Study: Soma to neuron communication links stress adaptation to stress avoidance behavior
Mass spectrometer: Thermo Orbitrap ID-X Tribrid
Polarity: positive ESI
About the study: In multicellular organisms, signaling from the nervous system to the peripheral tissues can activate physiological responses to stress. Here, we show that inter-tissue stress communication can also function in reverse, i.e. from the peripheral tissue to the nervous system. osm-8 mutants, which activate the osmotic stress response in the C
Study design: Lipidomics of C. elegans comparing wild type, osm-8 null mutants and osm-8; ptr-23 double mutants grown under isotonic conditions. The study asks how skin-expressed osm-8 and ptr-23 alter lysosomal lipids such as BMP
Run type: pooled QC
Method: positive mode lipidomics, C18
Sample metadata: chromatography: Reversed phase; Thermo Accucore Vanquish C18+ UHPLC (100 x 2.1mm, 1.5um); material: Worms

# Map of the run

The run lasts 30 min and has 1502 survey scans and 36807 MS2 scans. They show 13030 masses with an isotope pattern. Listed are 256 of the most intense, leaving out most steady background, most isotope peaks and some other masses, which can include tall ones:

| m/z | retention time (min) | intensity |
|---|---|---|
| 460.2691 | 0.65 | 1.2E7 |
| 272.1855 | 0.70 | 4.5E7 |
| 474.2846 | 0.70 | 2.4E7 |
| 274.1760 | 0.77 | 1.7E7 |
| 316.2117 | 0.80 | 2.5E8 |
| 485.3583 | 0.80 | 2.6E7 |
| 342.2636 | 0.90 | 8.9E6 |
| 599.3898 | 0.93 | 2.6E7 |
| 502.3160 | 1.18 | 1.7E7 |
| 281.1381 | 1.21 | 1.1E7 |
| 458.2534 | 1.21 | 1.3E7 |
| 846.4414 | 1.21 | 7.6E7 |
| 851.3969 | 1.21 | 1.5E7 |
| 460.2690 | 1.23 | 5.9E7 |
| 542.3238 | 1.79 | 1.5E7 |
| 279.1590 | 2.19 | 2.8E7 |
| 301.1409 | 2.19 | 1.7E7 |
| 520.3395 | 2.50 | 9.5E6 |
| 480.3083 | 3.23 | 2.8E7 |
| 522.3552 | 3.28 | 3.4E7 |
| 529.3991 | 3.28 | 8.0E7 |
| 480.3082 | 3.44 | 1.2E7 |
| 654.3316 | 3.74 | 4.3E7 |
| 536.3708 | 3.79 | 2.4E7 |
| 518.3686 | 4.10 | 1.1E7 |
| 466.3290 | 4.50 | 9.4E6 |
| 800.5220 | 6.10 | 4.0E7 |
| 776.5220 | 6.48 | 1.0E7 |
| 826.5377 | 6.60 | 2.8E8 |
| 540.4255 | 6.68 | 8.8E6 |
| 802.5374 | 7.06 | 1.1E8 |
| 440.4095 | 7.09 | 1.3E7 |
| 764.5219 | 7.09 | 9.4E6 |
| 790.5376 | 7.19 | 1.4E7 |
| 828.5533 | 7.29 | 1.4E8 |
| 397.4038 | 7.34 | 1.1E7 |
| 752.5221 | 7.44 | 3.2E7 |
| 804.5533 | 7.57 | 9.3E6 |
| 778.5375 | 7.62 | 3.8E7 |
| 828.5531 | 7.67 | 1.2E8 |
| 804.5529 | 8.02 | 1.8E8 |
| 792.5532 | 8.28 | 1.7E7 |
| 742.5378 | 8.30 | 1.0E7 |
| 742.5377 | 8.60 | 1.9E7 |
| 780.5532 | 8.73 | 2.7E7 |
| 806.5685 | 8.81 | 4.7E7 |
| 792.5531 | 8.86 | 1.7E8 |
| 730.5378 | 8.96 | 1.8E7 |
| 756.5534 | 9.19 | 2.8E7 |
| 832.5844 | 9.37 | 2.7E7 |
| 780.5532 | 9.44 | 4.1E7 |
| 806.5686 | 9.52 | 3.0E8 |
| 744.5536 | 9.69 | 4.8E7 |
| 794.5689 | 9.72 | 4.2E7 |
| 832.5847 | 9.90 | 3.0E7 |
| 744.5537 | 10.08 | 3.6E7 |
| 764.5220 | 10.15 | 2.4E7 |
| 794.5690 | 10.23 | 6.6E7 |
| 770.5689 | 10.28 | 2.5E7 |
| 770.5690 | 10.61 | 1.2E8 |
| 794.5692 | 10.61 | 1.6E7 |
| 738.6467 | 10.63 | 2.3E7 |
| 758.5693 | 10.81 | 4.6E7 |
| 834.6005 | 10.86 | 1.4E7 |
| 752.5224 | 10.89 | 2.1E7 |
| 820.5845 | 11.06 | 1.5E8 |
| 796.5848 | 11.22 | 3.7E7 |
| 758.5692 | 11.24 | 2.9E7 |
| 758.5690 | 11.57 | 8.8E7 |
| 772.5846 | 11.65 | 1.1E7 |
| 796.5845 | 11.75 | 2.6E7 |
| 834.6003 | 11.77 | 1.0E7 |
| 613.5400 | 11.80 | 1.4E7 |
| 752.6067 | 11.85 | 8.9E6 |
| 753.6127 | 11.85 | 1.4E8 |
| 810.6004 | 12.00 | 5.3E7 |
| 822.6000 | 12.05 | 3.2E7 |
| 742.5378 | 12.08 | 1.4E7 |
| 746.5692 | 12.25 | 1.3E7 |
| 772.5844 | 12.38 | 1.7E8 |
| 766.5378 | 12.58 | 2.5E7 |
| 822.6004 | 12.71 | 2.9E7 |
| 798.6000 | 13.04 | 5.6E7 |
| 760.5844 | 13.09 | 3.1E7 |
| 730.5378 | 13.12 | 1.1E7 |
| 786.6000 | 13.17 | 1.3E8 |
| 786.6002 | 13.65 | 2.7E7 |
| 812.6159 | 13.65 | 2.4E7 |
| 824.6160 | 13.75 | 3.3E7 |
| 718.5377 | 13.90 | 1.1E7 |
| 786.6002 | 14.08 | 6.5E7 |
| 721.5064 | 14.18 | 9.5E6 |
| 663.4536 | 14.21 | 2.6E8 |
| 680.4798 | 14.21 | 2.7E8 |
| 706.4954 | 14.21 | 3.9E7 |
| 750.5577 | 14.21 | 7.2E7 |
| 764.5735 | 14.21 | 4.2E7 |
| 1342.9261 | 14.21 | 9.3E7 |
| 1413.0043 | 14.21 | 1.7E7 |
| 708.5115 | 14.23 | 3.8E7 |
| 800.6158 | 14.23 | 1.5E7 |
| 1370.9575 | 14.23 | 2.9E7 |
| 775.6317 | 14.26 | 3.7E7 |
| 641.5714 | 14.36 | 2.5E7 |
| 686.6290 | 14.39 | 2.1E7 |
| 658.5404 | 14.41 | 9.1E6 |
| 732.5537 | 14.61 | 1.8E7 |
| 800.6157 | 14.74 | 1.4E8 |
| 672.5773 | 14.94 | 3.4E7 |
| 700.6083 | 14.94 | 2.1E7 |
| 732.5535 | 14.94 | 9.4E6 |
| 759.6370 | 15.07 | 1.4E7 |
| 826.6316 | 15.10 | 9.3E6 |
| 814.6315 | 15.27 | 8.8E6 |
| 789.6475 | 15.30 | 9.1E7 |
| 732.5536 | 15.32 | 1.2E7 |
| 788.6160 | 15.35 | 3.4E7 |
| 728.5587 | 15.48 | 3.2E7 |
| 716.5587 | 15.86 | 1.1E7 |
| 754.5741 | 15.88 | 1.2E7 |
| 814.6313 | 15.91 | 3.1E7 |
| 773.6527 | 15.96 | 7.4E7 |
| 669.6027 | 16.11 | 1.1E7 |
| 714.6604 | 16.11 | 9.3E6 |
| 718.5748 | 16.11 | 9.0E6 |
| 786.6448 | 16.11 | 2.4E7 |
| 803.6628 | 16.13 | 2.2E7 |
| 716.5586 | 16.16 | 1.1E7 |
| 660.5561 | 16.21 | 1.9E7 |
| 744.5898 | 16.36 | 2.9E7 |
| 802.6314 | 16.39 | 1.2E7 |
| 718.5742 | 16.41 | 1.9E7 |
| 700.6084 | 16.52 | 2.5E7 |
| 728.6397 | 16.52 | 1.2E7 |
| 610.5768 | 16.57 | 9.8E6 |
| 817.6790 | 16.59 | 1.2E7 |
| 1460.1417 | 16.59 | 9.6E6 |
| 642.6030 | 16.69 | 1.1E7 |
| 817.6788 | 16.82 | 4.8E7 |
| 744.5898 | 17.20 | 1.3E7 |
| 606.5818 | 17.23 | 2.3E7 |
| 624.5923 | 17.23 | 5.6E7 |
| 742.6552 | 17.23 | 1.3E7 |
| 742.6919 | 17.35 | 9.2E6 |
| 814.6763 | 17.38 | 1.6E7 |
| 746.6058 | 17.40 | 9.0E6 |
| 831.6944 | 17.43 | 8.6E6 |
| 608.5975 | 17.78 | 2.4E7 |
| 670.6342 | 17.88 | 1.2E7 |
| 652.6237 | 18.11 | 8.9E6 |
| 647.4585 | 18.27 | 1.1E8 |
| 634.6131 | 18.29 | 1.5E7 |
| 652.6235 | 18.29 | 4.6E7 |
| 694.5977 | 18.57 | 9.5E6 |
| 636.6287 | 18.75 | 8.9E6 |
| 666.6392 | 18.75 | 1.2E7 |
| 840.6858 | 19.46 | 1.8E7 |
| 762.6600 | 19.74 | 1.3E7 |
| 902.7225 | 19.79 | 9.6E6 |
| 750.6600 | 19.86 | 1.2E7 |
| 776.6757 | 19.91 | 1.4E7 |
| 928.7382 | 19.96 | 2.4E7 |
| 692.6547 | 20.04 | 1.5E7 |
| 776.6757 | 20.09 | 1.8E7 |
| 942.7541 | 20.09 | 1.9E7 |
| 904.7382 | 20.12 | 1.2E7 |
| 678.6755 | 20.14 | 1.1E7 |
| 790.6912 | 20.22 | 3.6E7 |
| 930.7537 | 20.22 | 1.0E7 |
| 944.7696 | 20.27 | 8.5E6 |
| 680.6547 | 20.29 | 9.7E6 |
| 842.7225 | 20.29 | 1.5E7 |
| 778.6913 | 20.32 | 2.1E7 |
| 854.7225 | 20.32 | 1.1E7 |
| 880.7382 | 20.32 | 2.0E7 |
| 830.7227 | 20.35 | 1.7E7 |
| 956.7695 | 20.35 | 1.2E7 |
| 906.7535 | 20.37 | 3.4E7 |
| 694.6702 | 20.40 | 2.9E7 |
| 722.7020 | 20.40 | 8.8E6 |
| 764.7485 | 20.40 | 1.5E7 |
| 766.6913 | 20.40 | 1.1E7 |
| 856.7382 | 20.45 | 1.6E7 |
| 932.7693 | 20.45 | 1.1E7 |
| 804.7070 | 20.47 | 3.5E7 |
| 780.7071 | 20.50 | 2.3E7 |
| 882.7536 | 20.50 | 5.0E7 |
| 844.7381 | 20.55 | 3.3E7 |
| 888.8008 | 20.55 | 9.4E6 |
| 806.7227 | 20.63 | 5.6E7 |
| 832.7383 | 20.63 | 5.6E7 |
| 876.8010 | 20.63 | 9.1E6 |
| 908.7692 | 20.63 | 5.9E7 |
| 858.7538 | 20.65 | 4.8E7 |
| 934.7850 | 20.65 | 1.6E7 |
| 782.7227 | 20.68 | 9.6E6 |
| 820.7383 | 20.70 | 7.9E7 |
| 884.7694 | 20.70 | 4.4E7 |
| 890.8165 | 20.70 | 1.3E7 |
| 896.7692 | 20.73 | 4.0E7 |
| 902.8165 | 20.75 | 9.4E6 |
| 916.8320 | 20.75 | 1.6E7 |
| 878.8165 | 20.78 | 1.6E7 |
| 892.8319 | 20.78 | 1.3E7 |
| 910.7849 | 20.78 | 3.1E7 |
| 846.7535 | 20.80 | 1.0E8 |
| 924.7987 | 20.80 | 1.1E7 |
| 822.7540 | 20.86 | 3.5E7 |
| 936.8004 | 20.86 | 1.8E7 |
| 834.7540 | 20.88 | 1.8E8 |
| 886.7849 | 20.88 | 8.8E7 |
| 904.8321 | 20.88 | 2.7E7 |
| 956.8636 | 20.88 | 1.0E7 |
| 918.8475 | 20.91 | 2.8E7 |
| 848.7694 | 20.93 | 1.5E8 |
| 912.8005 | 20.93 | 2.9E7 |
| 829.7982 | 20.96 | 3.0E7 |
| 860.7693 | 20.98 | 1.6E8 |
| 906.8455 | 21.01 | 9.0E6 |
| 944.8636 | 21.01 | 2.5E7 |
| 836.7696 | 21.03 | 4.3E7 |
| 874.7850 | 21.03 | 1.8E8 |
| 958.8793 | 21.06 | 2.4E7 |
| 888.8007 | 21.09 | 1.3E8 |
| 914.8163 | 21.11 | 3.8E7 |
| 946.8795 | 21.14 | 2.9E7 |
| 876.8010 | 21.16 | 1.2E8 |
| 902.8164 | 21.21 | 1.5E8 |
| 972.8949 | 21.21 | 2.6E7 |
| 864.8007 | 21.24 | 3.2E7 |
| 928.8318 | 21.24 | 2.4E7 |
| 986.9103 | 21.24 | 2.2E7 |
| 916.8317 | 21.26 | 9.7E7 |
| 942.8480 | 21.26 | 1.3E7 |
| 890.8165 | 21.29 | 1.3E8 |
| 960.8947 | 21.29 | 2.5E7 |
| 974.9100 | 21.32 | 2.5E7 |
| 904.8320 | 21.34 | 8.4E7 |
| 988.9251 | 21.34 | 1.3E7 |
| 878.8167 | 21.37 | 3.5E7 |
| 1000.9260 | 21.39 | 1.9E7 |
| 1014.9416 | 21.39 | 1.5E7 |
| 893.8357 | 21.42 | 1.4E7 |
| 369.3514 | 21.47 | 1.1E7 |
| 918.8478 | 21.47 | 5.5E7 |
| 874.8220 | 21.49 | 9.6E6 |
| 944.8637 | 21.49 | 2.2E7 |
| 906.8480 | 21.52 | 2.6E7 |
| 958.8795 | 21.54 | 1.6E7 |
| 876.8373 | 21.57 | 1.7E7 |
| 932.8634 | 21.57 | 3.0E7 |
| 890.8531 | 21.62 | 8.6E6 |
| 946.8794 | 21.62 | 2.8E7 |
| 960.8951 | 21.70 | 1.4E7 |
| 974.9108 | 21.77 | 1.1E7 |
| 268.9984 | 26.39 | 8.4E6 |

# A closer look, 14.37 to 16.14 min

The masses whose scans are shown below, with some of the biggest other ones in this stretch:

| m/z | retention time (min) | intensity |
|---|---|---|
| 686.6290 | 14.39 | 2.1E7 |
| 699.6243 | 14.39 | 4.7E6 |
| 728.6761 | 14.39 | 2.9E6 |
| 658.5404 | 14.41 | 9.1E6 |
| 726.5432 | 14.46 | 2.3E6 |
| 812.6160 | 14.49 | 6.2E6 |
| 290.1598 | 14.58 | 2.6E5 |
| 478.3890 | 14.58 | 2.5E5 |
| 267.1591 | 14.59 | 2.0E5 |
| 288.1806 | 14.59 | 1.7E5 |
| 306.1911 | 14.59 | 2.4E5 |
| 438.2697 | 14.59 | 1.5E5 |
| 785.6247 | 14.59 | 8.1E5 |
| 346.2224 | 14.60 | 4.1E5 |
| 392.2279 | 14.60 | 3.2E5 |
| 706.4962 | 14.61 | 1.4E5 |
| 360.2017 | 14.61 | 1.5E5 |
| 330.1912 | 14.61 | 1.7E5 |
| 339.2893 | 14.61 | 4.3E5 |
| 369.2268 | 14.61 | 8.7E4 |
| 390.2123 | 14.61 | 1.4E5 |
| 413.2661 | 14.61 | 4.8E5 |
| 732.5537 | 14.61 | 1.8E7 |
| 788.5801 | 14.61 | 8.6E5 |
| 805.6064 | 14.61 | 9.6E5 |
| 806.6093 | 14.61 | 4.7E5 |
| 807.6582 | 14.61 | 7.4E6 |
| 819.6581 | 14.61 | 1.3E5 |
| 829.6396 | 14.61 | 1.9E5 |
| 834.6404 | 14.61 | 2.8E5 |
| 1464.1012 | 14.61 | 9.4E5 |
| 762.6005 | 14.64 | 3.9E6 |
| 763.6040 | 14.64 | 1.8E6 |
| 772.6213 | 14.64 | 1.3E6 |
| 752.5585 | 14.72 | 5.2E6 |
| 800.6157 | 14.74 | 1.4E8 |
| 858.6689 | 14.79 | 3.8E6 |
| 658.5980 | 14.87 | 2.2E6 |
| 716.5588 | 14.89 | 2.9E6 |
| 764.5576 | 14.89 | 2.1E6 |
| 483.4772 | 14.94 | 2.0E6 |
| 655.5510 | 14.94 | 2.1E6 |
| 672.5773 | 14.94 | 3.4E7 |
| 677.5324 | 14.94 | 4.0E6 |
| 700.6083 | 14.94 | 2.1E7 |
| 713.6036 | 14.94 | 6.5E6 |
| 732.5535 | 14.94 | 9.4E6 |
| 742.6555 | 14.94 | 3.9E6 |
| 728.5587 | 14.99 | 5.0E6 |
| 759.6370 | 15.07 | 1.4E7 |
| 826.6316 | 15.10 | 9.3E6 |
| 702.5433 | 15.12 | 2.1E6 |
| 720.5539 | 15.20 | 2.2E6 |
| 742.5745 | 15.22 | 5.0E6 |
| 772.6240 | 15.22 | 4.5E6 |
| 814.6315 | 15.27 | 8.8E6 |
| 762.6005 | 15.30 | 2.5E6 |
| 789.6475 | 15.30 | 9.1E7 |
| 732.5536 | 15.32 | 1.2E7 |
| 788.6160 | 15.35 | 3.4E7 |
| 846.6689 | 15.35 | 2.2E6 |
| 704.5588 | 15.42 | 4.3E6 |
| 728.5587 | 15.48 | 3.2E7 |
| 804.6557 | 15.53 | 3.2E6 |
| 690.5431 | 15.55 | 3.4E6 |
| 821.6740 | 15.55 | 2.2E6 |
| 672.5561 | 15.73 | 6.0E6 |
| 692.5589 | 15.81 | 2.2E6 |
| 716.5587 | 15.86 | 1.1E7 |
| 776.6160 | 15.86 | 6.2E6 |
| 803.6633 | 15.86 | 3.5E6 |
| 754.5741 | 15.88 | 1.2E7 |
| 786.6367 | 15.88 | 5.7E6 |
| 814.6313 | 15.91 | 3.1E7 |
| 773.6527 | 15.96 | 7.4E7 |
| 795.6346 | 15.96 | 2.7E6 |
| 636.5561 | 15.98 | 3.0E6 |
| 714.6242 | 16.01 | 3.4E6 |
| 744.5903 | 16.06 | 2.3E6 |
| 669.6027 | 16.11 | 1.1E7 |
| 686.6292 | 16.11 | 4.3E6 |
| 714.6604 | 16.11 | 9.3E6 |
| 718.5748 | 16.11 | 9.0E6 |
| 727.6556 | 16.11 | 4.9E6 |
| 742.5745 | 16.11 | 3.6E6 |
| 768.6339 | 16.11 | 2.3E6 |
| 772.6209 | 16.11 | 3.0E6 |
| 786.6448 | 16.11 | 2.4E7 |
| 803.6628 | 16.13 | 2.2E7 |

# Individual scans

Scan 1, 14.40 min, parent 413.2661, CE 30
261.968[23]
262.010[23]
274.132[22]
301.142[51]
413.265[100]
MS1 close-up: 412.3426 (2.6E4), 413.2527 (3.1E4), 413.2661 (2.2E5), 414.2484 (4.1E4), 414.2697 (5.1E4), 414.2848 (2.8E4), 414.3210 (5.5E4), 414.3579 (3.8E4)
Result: Composition C24H38NaO4+; not identified further. A better scan would help confirm this.

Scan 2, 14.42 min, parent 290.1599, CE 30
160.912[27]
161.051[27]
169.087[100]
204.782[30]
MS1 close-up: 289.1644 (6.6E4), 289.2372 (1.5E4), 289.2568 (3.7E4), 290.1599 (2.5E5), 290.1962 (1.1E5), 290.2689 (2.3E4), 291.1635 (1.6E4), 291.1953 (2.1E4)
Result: Composition C13H24NO6+; not identified further. A better scan would help confirm this.

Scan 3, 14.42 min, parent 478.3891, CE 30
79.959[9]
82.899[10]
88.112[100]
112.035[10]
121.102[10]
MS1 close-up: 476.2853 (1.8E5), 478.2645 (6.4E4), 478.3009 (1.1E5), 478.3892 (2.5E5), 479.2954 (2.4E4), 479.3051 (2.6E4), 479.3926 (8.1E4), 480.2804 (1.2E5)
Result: Tentative composition C29H52NO4+. Estimated probability 0.78. Class: Steroids and steroid derivatives.
Peak formulas, by exact mass: 88.112 = C5H14N+

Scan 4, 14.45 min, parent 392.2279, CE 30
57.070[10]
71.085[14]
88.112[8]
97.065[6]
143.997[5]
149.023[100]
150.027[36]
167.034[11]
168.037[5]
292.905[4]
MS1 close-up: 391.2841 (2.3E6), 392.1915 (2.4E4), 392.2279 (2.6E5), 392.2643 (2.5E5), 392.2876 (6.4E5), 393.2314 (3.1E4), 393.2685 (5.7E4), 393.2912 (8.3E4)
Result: Tentative composition C18H34NO8+. The call may need more than this one scan. Estimated probability 0.73. The spectrum may be mixed.
Peak formulas, by exact mass: 57.070 = C4H9+ | 71.085 = C5H11+ | 97.065 = C6H9O+ | 149.023 = C8H5O3+ | 167.034 = C8H7O4+

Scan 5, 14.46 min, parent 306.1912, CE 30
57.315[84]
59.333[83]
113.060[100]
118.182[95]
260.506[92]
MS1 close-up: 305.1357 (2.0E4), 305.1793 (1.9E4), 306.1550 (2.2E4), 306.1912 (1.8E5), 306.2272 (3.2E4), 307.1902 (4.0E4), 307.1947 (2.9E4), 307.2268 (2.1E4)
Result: Tentative composition C14H28NO6+. A better scan would help confirm this. Much of the strong signal is not assigned to this ion.

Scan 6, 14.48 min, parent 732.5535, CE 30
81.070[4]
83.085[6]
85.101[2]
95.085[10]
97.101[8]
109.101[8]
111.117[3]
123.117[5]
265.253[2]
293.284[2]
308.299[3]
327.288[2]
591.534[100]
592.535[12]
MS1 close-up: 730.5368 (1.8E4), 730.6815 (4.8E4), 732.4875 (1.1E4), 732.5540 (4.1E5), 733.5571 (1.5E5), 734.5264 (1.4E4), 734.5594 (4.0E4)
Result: Fragments are those of a phosphatidylethanolamine. Mass fits PE 35:1, C40H78NO8P, as [M+H]+. Sum composition; the individual chains are not resolved.
Peak formulas, by exact mass: 81.070 = C6H9+ | 83.085 = C6H11+ | 95.085 = C7H11+ | 97.101 = C7H13+ | 109.101 = C8H13+ | 123.117 = C9H15+ | 591.534 = C38H71O4+

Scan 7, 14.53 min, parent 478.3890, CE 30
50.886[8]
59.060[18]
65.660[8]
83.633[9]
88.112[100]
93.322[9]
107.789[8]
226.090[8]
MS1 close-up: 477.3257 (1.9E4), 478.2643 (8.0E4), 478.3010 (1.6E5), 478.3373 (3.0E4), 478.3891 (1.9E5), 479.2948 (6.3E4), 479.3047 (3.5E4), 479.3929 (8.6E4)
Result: Tentative composition C29H52NO4+. Estimated probability 0.64. Class: Steroids and steroid derivatives. The spectrum may be mixed.
Peak formulas, by exact mass: 88.112 = C5H14N+

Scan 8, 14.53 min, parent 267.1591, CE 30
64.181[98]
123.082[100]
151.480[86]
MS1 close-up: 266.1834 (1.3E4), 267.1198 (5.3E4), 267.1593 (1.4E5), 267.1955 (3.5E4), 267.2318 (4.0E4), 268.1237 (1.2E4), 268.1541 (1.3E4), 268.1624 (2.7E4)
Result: Composition C15H23O4+; not identified further. A better scan would help confirm this.

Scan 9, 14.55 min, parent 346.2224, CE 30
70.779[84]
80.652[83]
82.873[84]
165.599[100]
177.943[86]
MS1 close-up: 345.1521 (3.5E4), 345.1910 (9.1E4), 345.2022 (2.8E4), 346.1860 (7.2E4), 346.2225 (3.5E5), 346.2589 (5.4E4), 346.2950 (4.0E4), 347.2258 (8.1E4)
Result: Tentative composition C17H32NO6+. A better scan would help confirm this. Much of the strong signal is not assigned to this ion.

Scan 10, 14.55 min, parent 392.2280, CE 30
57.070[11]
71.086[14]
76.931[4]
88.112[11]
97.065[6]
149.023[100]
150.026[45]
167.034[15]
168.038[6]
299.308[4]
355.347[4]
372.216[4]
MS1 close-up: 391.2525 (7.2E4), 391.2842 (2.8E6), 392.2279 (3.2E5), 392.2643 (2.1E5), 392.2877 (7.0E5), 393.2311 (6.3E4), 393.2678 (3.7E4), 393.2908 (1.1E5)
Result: Tentative composition C18H34NO8+. The call may need more than this one scan. Estimated probability 0.73. The spectrum may be mixed.
Peak formulas, by exact mass: 57.070 = C4H9+ | 71.086 = C5H11+ | 97.065 = C6H9O+ | 149.023 = C8H5O3+ | 167.034 = C8H7O4+

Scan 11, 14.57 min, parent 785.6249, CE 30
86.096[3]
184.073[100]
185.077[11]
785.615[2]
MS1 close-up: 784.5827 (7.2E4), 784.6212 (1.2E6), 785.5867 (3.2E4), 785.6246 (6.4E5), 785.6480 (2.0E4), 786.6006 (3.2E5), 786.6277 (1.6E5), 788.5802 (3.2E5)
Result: Tentative composition C45H87NO7P+.

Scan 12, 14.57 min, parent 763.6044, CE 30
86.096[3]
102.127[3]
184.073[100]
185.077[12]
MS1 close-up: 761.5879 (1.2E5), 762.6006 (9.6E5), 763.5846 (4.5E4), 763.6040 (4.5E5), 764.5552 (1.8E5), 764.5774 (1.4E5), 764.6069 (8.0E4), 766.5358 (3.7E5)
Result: Probably PC 34:0, C42H84NO8P, as [M+H]+. What was isolated is the M+1 isotope of that ion. Estimated probability 0.88.

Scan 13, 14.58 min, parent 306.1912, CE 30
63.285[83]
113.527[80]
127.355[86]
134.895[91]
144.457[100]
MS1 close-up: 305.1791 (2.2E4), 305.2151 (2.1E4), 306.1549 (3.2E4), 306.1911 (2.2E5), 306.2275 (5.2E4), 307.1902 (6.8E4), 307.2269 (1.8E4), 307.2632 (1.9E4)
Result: Tentative composition C14H28NO6+. A better scan would help confirm this. Much of the strong signal is not assigned to this ion.

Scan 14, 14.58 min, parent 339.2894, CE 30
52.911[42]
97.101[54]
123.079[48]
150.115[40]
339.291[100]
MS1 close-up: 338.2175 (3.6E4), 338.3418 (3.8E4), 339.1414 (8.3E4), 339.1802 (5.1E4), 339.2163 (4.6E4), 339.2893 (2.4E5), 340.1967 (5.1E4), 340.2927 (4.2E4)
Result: Composition C21H39O3+; not identified further. A better scan would help confirm this.

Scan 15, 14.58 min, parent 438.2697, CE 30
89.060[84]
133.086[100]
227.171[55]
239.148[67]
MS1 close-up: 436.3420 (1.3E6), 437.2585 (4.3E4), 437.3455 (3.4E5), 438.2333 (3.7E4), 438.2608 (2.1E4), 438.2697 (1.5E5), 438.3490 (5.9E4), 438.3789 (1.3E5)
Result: Tentative composition C20H40NO9+. A better scan would help confirm this. Estimated probability 0.71. The spectrum may be mixed.
Peak formulas, by exact mass: 89.060 = C4H9O2+ | 133.086 = C6H13O3+ | 239.148 = C10H23O6+

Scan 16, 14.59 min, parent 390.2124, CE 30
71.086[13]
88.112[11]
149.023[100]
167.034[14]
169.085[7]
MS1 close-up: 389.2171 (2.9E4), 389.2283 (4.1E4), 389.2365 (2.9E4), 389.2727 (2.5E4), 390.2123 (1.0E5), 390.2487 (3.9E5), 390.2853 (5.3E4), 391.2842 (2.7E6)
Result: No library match. Formula: undetermined. Small ions: 88.112 C5H14N+, 71.086 C5H11+. The spectrum may be mixed.

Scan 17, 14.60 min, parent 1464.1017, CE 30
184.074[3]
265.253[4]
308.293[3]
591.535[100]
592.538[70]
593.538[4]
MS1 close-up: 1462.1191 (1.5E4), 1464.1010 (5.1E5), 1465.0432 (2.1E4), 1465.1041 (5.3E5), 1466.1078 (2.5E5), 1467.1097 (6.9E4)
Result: Appears at about the same time as scan 6, and together they fit one molecule, C40H78NO8P, as [M+H]+ there and [2M+H]+ here. The ion is then C80H157N2O16P2+.

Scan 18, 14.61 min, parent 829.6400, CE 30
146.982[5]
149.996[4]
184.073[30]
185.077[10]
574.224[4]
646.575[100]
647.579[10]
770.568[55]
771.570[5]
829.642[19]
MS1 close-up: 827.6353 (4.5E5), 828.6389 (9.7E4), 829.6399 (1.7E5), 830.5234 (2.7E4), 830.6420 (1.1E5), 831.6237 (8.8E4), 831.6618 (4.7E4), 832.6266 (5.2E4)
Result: C44H91N2NaO8P+; most likely C44H91N2O8P as [M+Na]+. No structure assigned. Estimated probability 0.92. Class: Sphingolipids.
Peak formulas, by exact mass: 146.982 = C2H5NaO4P+ | 829.642 = C44H91N2NaO8P+ (precursor)

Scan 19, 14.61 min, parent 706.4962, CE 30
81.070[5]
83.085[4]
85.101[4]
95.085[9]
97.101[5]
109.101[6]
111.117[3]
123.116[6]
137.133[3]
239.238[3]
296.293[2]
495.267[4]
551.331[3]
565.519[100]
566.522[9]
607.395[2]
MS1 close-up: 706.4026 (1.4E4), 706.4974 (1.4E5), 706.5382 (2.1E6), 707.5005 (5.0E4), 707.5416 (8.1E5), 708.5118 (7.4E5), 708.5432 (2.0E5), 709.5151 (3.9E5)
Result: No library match. Formula: undetermined. Small ions: 123.116 C9H15+, 109.101 C8H13+, 95.085 C7H11+, 81.070 C6H9+. The spectrum may be mixed.

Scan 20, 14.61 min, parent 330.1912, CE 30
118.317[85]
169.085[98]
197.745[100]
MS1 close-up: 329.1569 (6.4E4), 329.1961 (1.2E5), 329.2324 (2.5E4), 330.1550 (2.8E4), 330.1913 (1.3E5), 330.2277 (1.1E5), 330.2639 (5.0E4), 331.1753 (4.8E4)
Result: Tentative composition C16H28NO6+. A better scan would help confirm this. Much of the strong signal is not assigned to this ion. The spectrum may be mixed.

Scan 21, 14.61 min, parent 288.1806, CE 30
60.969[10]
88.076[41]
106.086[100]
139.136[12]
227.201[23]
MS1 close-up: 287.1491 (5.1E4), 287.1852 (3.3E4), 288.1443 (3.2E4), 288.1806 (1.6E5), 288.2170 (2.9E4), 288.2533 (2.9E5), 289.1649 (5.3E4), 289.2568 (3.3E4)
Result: Composition C14H26NO5+; not identified further. A better scan would help confirm this. Estimated probability 0.96. The spectrum may be mixed.
Peak formulas, by exact mass: 88.076 = C4H10NO+ | 106.086 = C4H12NO2+

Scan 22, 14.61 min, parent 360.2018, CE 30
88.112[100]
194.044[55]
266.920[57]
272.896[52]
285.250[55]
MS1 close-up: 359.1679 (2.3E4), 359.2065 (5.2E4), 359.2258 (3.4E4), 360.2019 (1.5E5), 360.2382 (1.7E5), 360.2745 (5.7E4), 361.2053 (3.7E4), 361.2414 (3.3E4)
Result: Tentative composition C17H30NO7+. Another ion of the same compound would help confirm this. Much of the strong signal is not assigned to this ion. The spectrum may be mixed.

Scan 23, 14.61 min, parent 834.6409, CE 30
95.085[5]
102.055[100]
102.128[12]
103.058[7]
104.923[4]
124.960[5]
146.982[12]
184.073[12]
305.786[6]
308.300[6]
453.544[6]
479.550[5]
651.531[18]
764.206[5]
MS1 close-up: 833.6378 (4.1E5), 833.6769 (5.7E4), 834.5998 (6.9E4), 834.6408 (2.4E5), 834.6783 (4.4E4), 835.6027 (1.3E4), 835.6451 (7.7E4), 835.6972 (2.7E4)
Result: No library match. Formula: undetermined. Small ions: 102.128 C6H16N+, 102.055 C4H8NO2+, 95.085 C7H11+.

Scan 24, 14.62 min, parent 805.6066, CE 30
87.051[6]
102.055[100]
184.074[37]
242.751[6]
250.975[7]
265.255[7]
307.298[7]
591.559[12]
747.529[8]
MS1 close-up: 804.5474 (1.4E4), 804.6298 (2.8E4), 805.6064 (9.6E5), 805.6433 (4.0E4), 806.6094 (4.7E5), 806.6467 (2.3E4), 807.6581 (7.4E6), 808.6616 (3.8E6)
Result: Tentative composition C43H86N2O9P+. Another ion of the same compound would help confirm this. Estimated probability 0.71.
Peak formulas, by exact mass: 102.055 = C4H8NO2+

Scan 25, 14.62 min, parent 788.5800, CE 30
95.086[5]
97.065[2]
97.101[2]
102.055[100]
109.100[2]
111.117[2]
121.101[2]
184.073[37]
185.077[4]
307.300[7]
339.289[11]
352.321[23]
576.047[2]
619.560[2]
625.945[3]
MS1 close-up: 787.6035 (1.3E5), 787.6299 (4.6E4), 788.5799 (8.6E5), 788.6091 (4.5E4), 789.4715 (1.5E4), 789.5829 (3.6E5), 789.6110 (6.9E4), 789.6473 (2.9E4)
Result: Tentative composition C43H83NO9P+.
Peak formulas, by exact mass: 95.086 = C7H11+ | 102.055 = C4H8NO2+ | 184.073 = C5H15NO4P+ | 307.300 = C21H39O+ | 339.289 = C21H39O3+ | 352.321 = C22H42NO2+

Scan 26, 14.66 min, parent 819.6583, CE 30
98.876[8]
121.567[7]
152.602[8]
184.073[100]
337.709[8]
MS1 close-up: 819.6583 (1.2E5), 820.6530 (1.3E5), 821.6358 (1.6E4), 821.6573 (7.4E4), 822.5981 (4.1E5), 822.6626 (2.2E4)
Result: C45H92N2O8P+; most likely C45H88NO8P as [M+NH4]+. No structure assigned. Estimated probability 0.72. Class: Glycerophospholipids.
Peak formulas, by exact mass: 184.073 = C5H15NO4P+

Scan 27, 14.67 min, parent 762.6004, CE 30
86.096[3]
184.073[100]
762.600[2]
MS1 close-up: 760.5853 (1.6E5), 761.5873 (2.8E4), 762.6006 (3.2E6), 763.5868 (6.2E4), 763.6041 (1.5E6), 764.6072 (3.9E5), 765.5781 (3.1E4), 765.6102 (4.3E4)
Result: C42H85NO8P+; most likely C42H84NO8P as [M+H]+. No structure assigned. Estimated probability 1.00. Class: Glycerophospholipids.
Peak formulas, by exact mass: 184.073 = C5H15NO4P+ | 762.600 = C42H85NO8P+ (precursor)

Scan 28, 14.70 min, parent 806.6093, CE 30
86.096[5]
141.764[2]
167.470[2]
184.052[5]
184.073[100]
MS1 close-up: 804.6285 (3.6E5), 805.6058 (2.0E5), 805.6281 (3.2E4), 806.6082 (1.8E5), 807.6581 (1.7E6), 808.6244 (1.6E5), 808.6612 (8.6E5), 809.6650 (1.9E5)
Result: Tentative composition C47H85NO7P+.
Peak formulas, by exact mass: 86.096 = C5H12N+ | 184.073 = C5H15NO4P+

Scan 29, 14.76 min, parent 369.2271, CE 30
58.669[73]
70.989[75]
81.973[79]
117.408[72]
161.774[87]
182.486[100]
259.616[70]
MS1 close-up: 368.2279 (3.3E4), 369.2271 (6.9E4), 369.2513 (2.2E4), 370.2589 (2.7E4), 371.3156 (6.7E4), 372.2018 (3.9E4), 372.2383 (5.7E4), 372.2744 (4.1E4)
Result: Tentative composition C20H33O6+. Another ion of the same compound would help confirm this. Much of the strong signal is not assigned to this ion.

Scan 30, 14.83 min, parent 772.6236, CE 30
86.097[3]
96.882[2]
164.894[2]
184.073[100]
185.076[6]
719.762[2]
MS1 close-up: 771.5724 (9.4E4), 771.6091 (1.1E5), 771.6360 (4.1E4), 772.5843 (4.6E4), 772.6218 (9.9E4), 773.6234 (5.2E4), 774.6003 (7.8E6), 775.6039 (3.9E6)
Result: Level 3: PC O-36:2 | C44H86NO7P | [M+H]+.
Peak formulas, by exact mass: 184.073 = C5H15NO4P+

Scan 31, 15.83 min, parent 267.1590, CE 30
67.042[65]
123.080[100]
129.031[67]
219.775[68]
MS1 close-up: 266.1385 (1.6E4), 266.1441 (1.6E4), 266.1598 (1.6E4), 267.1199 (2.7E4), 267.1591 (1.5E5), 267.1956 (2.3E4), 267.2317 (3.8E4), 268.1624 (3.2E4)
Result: Tentative composition C15H23O4+. Much of the strong signal is not assigned to this ion.

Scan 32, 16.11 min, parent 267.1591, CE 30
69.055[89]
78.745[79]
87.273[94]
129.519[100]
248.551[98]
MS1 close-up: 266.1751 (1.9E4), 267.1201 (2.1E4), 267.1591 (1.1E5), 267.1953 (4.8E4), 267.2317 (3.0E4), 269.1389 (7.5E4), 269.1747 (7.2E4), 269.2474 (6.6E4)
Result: Tentative composition C15H23O4+. A better scan would help confirm this. Much of the strong signal is not assigned to this ion.

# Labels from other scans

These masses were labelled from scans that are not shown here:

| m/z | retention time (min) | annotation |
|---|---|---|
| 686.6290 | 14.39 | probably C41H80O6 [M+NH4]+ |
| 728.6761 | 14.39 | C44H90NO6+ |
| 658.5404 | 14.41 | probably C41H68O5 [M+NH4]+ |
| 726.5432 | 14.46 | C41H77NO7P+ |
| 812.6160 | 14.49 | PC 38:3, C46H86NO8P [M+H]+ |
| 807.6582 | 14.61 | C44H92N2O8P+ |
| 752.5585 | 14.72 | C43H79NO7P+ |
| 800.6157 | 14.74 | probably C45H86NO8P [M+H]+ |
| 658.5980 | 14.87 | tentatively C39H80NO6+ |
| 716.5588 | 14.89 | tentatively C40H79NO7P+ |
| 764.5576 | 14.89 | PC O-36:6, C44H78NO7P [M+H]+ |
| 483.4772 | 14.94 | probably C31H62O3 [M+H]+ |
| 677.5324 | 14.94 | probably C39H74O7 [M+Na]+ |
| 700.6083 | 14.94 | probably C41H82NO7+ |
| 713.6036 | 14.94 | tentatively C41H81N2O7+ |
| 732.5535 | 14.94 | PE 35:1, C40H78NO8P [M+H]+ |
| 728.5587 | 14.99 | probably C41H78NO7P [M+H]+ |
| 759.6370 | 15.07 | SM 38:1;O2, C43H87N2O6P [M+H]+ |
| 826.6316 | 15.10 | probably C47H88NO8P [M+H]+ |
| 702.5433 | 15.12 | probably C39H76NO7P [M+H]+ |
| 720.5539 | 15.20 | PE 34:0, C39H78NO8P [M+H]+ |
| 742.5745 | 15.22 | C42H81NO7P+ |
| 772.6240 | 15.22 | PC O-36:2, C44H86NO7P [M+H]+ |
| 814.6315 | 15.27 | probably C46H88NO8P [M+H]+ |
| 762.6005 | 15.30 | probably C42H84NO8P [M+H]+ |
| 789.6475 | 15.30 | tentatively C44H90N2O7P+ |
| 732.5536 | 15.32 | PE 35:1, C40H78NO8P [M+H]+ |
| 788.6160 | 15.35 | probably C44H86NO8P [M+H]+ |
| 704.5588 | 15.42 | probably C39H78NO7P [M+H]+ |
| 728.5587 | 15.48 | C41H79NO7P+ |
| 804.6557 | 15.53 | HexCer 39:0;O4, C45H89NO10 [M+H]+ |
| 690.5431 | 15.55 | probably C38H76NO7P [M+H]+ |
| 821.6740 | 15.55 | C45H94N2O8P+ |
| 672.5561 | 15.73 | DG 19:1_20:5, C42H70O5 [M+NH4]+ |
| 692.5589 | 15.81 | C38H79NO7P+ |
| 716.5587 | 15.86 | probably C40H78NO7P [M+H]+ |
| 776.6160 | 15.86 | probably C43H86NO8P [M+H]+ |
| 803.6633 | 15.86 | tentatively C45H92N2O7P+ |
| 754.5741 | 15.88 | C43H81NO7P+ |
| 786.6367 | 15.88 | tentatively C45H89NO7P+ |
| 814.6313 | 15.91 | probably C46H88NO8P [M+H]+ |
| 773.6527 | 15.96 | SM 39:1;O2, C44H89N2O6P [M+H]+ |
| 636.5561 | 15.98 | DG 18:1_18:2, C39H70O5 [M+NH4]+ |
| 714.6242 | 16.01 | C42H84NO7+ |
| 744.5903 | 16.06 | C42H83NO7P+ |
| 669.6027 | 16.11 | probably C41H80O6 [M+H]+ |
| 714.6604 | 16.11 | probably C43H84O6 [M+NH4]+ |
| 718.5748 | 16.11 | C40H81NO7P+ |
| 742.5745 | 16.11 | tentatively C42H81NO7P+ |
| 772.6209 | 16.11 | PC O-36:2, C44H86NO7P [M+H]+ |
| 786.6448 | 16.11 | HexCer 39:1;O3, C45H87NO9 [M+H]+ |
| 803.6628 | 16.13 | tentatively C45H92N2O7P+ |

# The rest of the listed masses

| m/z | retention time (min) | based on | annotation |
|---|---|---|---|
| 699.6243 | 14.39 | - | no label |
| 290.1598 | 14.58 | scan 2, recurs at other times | probably C13H24NO6+ (perhaps background, or a peak's tail) |
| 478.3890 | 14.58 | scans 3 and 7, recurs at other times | tentatively C29H52NO4+ (perhaps background, or a peak's tail) |
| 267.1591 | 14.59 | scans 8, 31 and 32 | probably C15H23O4+ |
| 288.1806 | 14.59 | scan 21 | probably C14H26NO5+ (the spectrum may be mixed) |
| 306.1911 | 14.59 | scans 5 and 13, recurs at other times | tentatively C14H28NO6+ (the spectrum may be mixed) (perhaps background, or a peak's tail) |
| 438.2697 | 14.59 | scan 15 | tentatively C20H40NO9+ (the spectrum may be mixed) |
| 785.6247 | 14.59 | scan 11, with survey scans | probably an isotope peak of 784.6212 |
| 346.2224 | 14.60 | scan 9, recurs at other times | tentatively C17H32NO6+ (the spectrum may be mixed) (perhaps background, or a peak's tail) |
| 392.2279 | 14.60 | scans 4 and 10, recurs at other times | tentatively C18H34NO8+ (the spectrum may be mixed) (perhaps background, or a peak's tail) |
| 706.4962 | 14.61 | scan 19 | no label |
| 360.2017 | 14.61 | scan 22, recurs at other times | tentatively C17H30NO7+ (the spectrum may be mixed) (perhaps background, or a peak's tail) |
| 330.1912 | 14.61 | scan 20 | tentatively C16H28NO6+ (the spectrum may be mixed) |
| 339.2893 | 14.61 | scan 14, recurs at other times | probably C21H39O3+ (perhaps background, or a peak's tail) |
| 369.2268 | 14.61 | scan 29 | tentatively C20H33O6+ (the spectrum may be mixed) |
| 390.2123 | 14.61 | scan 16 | no label |
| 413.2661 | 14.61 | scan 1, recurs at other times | probably C24H38NaO4+ (perhaps background, or a peak's tail) |
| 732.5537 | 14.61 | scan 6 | PE 35:1, C40H78NO8P [M+H]+ |
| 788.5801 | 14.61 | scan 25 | tentatively C43H83NO9P+ |
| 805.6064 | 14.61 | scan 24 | tentatively C43H86N2O9P+ |
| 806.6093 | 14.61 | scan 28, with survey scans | probably an isotope peak of 805.6064, and not the ion that its scan alone suggests |
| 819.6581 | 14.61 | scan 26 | probably C45H88NO8P [M+NH4]+ |
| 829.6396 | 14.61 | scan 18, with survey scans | probably an isotope peak of 826.6320, and not the ion that its scan alone suggests |
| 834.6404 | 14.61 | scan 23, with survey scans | probably an isotope peak of 833.6374 |
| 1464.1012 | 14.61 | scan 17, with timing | probably [2M+H]+ of the molecule that gives 732.5537 (PE 35:1) |
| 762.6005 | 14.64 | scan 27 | probably C42H84NO8P [M+H]+ |
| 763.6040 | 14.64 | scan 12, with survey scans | probably an isotope peak of 762.6005 |
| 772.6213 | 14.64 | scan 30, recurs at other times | PC O-36:2, C44H86NO7P [M+H]+ (perhaps background, or a peak's tail) |
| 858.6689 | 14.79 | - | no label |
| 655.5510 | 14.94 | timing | probably [M+H]+ of the molecule that gives 677.5324 (C39H74O7) |
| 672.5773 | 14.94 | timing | probably [M+NH4]+ of the molecule that gives 677.5324 (C39H74O7) |
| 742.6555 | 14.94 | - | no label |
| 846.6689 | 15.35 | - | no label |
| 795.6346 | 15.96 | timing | probably [M+Na]+ of the molecule that gives 773.6527 (SM 39:1;O2) |
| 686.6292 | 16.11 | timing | probably [M+NH4]+ of the molecule that gives 669.6027 (C41H80O6) |
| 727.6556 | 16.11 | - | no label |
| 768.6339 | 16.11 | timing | probably [M+H-H2O]+ of the molecule that gives 786.6448 (HexCer 39:1;O3) |

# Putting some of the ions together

- At 14.61 min, 2 masses probably come from one molecule, PE 35:1 (C40H78NO8P): 732.5537 [M+H]+ and 1464.1012 [2M+H]+.
- At 14.94 min, 3 masses probably come from one molecule, C39H74O7: 677.5324 [M+Na]+, 655.5510 [M+H]+ and 672.5773 [M+NH4]+.
- At 15.96 min, 2 masses probably come from one molecule, SM 39:1;O2 (C44H89N2O6P): 773.6527 [M+H]+ and 795.6346 [M+Na]+.
- At 16.11 min, 2 masses probably come from one molecule, HexCer 39:1;O3 (C45H87NO9): 786.6448 [M+H]+ and 768.6339 [M+H-H2O]+.
- At 16.11 min, 2 masses probably come from one molecule, C41H80O6: 669.6027 [M+H]+ and 686.6292 [M+NH4]+.